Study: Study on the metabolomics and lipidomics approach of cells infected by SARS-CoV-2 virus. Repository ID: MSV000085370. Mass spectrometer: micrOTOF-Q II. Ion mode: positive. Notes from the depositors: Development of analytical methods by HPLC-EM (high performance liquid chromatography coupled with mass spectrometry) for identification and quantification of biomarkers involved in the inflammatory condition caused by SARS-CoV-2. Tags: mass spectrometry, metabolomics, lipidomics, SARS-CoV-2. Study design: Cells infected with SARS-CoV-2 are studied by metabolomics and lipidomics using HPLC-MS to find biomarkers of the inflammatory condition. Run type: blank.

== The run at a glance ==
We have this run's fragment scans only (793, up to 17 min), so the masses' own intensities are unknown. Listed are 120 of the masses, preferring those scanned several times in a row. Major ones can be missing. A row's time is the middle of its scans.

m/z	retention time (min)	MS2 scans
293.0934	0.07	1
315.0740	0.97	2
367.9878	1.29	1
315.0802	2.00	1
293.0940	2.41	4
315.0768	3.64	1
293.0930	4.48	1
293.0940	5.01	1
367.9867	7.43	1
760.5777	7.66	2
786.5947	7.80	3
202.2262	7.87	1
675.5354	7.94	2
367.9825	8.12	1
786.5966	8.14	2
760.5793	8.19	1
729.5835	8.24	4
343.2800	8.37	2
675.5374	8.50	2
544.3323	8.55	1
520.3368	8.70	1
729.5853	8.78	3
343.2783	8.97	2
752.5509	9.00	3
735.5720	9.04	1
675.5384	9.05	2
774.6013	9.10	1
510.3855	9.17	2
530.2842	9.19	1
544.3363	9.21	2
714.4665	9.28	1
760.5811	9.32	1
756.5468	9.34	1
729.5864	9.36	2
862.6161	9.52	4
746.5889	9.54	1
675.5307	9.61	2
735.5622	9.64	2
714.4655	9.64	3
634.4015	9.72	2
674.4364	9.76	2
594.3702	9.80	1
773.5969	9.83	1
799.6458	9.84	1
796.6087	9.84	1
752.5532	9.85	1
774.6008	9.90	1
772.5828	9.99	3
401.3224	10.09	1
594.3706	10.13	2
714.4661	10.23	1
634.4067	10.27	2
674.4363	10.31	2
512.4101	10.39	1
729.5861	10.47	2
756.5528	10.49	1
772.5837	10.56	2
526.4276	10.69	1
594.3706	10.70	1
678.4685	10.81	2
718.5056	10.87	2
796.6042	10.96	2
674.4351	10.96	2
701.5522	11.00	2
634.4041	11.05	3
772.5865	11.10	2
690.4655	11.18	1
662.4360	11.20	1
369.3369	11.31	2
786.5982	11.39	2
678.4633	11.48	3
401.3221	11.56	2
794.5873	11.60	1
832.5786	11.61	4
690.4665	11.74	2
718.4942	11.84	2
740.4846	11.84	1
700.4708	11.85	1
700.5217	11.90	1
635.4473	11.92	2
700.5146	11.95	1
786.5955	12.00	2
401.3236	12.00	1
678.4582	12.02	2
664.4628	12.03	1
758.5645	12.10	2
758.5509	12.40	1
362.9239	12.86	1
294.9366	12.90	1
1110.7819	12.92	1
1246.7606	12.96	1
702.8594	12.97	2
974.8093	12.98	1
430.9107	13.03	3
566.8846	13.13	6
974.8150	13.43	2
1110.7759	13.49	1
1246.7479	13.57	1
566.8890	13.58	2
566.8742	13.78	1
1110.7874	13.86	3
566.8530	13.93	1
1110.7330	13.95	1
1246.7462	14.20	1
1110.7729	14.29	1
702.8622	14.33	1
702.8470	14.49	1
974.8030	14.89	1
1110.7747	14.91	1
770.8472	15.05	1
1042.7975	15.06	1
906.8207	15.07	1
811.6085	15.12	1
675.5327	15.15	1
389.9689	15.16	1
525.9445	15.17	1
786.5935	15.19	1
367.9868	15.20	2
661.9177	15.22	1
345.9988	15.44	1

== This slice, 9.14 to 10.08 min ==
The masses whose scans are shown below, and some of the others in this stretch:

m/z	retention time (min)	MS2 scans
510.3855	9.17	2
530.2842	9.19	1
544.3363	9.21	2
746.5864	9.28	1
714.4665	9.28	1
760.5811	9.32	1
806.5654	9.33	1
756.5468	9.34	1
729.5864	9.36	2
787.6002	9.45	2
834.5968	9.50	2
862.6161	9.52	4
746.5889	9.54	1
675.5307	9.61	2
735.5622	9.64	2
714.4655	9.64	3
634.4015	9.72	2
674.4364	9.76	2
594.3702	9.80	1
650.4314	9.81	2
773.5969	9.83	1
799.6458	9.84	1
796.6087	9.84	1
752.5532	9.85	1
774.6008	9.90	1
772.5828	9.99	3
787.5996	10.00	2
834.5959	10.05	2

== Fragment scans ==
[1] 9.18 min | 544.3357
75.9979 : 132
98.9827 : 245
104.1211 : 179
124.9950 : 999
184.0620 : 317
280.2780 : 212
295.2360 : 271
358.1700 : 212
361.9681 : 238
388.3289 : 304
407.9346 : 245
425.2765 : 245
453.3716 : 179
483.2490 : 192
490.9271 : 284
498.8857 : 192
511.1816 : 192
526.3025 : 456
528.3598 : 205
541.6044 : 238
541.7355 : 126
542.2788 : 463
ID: Tentative composition C28H51NO7P+.

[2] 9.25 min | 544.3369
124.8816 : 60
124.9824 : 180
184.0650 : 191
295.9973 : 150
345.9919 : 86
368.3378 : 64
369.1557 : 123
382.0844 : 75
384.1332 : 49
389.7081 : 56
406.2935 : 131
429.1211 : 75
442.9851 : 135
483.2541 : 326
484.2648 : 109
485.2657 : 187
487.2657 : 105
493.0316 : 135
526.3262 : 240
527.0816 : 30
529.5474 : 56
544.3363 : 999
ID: Tentative composition C28H51NO7P+. A better scan would help confirm this.

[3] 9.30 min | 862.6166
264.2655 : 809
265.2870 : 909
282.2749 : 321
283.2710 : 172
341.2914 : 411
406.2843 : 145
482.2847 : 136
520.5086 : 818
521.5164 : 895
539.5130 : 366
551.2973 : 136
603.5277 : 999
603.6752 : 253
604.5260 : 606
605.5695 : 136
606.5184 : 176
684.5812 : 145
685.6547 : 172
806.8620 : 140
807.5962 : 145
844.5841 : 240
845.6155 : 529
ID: Probably Hex2Cer 34:1;O2, C46H87NO13, as [M+H]+.
Annotated peaks: 845.6155: C46H87NO12+•; 844.5841: C46H84O13+•; 606.5184: C38H70O5+•; 604.5260: C38H70NO4+; 603.5277: C39H71O4+; 520.5086: C34H66NO2+; 406.2843: C28H38O2+•; 265.2870: C19H37+; 264.2655: C18H34N+

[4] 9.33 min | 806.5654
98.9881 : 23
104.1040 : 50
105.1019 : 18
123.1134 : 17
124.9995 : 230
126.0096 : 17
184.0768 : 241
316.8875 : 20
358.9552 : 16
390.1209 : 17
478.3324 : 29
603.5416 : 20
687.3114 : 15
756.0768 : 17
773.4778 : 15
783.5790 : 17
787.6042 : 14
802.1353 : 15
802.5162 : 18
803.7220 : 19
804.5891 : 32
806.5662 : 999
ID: Tentative composition C46H81NO8P+.

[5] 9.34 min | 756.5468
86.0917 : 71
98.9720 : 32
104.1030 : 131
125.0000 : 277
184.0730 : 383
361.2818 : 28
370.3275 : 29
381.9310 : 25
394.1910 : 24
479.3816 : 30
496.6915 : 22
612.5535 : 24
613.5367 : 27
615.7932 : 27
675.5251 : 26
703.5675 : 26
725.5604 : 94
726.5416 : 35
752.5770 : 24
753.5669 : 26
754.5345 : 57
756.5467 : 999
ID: PC 34:3, C42H78NO8P, [M+H]+; phosphatidylcholine by its class-specific fragments.
Annotated peaks: 756.5467: C42H79NO8P+ (precursor); 726.5416: C41H77NO7P+; 675.5251: C38H76O7P+; 612.5535: C37H74NO5+; 479.3816: C26H56O5P+; 370.3275: C22H44NO3+; 184.0730: C5H15NO4P+

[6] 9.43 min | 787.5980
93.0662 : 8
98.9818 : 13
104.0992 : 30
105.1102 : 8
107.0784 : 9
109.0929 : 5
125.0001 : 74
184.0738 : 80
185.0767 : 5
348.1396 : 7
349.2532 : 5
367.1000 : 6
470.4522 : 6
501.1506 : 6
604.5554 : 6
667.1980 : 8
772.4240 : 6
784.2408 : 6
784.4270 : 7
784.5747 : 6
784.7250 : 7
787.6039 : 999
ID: Tentative composition C44H85NO8P+. What was isolated is the M+1 isotope of that ion.

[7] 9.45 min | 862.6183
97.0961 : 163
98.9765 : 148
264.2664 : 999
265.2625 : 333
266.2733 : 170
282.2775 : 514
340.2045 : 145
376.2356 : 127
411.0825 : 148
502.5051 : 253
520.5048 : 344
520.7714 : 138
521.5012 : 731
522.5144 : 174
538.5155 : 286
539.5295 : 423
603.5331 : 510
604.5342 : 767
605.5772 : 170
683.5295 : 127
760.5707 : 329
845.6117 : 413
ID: Probably Hex2Cer 34:1;O2, C46H87NO13, as [M+H]+.
Annotated peaks: 845.6117: C46H87NO12+•; 760.5707: C45H78NO8+; 603.5331: C39H71O4+; 538.5155: C34H68NO3+; 520.5048: C34H66NO2+; 376.2356: C26H32O2+•; 340.2045: C25H26N+; 282.2775: C18H36NO+; 264.2664: C18H34N+

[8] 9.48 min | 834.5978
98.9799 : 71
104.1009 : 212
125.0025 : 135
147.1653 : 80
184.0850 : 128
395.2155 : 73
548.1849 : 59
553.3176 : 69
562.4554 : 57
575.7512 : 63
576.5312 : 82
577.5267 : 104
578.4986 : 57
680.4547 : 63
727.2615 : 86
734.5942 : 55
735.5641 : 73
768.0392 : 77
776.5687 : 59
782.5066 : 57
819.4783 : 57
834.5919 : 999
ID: Tentative composition C48H85NO8P+. A better scan would help confirm this.

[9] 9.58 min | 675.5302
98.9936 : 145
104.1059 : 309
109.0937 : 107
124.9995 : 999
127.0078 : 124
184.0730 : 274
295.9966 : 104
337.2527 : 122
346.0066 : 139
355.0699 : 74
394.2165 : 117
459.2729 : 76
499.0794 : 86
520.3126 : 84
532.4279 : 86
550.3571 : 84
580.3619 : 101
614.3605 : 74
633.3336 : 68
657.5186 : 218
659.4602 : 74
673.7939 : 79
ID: Mass differences fit H2O to 657.5186. By mass alone: 104.1059 C5H14NO+. Commonly read as 104.1059 (choline), though other structures fit.

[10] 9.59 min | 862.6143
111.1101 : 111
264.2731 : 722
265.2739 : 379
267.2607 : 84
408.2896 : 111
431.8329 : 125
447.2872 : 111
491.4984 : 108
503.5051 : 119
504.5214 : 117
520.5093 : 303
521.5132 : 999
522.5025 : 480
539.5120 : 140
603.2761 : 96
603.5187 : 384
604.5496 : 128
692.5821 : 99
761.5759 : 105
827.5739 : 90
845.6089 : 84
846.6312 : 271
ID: Probably Hex2Cer 34:1;O2, C46H87NO13, as [M+H]+.
Annotated peaks: 692.5821: C42H78NO6+; 604.5496: C35H74NO6+; 447.2872: C30H39O3+; 408.2896: C27H38NO2+

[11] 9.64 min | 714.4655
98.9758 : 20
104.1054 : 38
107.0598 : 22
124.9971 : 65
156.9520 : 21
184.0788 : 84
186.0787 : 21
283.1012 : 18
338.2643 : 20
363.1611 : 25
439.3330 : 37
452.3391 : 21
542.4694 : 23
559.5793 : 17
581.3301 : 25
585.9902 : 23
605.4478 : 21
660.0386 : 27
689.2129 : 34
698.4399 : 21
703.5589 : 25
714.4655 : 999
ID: By mass alone: 107.0598 C6H7N2+, 104.1054 C5H14NO+. Commonly read as 104.1054 (choline), though other structures fit.

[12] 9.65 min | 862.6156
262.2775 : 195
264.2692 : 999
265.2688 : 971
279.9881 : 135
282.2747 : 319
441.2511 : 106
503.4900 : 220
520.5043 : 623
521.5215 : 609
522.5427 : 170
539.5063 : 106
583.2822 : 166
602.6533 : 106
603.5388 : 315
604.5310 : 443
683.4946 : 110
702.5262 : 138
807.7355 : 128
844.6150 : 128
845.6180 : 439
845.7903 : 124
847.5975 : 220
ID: Tentative composition C46H88NO13+. A better scan would help confirm this.

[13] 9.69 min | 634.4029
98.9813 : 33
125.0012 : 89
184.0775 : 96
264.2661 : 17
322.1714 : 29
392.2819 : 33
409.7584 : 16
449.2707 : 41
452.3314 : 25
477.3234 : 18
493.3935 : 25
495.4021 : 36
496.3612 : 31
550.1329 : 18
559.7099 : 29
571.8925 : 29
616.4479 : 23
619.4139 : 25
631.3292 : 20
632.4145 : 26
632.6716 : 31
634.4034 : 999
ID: Tentative composition C32H61NO9P+.

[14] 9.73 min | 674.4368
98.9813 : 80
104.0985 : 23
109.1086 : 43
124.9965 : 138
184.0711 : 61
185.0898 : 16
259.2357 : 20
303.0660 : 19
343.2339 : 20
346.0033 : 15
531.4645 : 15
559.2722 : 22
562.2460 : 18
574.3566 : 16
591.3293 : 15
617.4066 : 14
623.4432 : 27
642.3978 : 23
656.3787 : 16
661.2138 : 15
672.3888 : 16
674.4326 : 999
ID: Tentative composition C35H65NO9P+. A better scan would help confirm this.

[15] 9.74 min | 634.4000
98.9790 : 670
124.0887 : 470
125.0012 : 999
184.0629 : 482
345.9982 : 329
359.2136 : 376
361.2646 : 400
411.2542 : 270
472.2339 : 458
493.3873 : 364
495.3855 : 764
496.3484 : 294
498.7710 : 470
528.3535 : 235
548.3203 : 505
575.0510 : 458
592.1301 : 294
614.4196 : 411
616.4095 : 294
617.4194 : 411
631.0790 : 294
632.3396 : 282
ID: Tentative composition C32H61NO9P+. A better scan would help confirm this.

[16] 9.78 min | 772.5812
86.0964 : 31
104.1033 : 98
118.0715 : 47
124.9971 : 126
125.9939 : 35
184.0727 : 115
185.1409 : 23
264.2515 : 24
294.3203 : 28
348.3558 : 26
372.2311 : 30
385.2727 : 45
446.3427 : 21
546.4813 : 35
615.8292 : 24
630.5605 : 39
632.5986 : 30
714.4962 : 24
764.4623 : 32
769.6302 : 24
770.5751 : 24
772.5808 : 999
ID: Tentative composition C43H83NO8P+.

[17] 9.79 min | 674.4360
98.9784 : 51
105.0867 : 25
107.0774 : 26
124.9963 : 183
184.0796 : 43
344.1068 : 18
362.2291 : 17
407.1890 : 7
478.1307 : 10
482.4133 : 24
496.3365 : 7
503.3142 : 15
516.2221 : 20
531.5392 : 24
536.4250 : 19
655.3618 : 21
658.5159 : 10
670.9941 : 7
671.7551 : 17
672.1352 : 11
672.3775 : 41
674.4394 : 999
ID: Tentative composition C35H65NO9P+. A better scan would help confirm this.

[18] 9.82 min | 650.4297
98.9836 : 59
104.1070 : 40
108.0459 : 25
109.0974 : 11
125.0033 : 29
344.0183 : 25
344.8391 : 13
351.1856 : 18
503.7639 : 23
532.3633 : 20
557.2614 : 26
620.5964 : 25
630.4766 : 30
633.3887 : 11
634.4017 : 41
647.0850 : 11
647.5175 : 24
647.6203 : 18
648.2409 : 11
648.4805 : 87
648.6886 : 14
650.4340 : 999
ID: Tentative composition C33H65NO9P+. A better scan would help confirm this.

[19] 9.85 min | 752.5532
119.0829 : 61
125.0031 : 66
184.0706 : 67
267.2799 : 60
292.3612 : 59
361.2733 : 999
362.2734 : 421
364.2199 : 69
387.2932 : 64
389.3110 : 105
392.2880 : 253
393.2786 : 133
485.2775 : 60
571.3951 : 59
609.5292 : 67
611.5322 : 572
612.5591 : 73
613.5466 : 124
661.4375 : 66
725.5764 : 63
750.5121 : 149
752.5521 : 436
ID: The ion is C43H79NO7P+. Likely class: Glycerophospholipids.
Annotated peaks: 752.5521: C43H79NO7P+ (precursor); 611.5322: C41H71O3+; 393.2786: C27H37O2+; 392.2880: C20H43NO4P+; 361.2733: C23H37O3+

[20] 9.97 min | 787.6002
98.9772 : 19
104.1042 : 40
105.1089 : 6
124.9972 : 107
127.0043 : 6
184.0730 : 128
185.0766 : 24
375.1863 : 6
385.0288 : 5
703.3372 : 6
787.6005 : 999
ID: Tentative composition C44H85NO8P+. What was isolated is the M+1 isotope of that ion.

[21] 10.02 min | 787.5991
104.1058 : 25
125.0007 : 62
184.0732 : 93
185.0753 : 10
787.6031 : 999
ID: The ion is C44H85NO8P+. Likely class: Glycerophospholipids. What was isolated is the M+1 isotope of that ion.

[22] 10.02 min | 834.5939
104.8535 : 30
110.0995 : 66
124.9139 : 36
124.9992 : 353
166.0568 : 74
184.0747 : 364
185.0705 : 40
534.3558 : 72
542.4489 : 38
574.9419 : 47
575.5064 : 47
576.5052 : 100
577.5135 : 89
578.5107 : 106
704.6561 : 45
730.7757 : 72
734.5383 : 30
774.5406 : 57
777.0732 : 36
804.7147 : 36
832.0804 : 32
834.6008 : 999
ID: Probably PC 40:6, C48H84NO8P, as [M+H]+.
Annotated peaks: 834.6008: C48H85NO8P+ (precursor); 774.5406: C45H77NO7P+; 578.5107: C36H68NO4+; 577.5135: C37H69O4+; 576.5052: C33H71NO4P+; 184.0747: C12H10NO+

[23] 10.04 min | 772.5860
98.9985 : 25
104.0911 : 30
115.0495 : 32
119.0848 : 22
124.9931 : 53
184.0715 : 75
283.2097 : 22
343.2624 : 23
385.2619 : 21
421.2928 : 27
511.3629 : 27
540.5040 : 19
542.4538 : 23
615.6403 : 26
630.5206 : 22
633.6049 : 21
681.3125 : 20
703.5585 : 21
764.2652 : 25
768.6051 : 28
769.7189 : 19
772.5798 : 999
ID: By mass alone: 119.0848 C9H11+, 115.0495 C4H7N2O2+.

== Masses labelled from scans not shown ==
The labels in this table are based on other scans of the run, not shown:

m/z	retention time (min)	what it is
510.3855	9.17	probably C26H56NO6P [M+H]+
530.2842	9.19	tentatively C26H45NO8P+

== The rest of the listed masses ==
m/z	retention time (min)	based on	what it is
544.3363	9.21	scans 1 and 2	tentatively C28H51NO7P+
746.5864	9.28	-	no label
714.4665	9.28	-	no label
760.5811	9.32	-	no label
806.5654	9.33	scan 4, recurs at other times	tentatively C46H81NO8P+ (perhaps background, or a peak's tail)
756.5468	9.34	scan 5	PC 34:3, C42H78NO8P [M+H]+
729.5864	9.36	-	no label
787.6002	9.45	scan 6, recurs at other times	perhaps an isotope peak of C44H85NO8P+ (perhaps background, or a peak's tail)
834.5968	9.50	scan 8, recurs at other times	tentatively C48H85NO8P+ (perhaps background, or a peak's tail)
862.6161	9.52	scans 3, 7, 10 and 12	likely Hex2Cer 34:1;O2, C46H87NO13 [M+H]+
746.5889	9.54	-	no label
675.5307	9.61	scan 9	no label
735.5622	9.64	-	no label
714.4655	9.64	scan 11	no label
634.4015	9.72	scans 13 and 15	tentatively C32H61NO9P+
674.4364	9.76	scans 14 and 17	tentatively C35H65NO9P+
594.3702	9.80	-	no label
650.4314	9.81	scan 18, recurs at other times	tentatively C33H65NO9P+ (perhaps background, or a peak's tail)
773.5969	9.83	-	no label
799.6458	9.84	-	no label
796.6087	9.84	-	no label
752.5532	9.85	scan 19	C43H79NO7P+
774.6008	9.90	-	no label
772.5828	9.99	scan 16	tentatively C43H83NO8P+
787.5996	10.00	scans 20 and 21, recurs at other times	perhaps an isotope peak of C44H85NO8P+ (perhaps background, or a peak's tail)
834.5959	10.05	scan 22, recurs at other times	likely PC 40:6, C48H84NO8P [M+H]+ (perhaps background, or a peak's tail)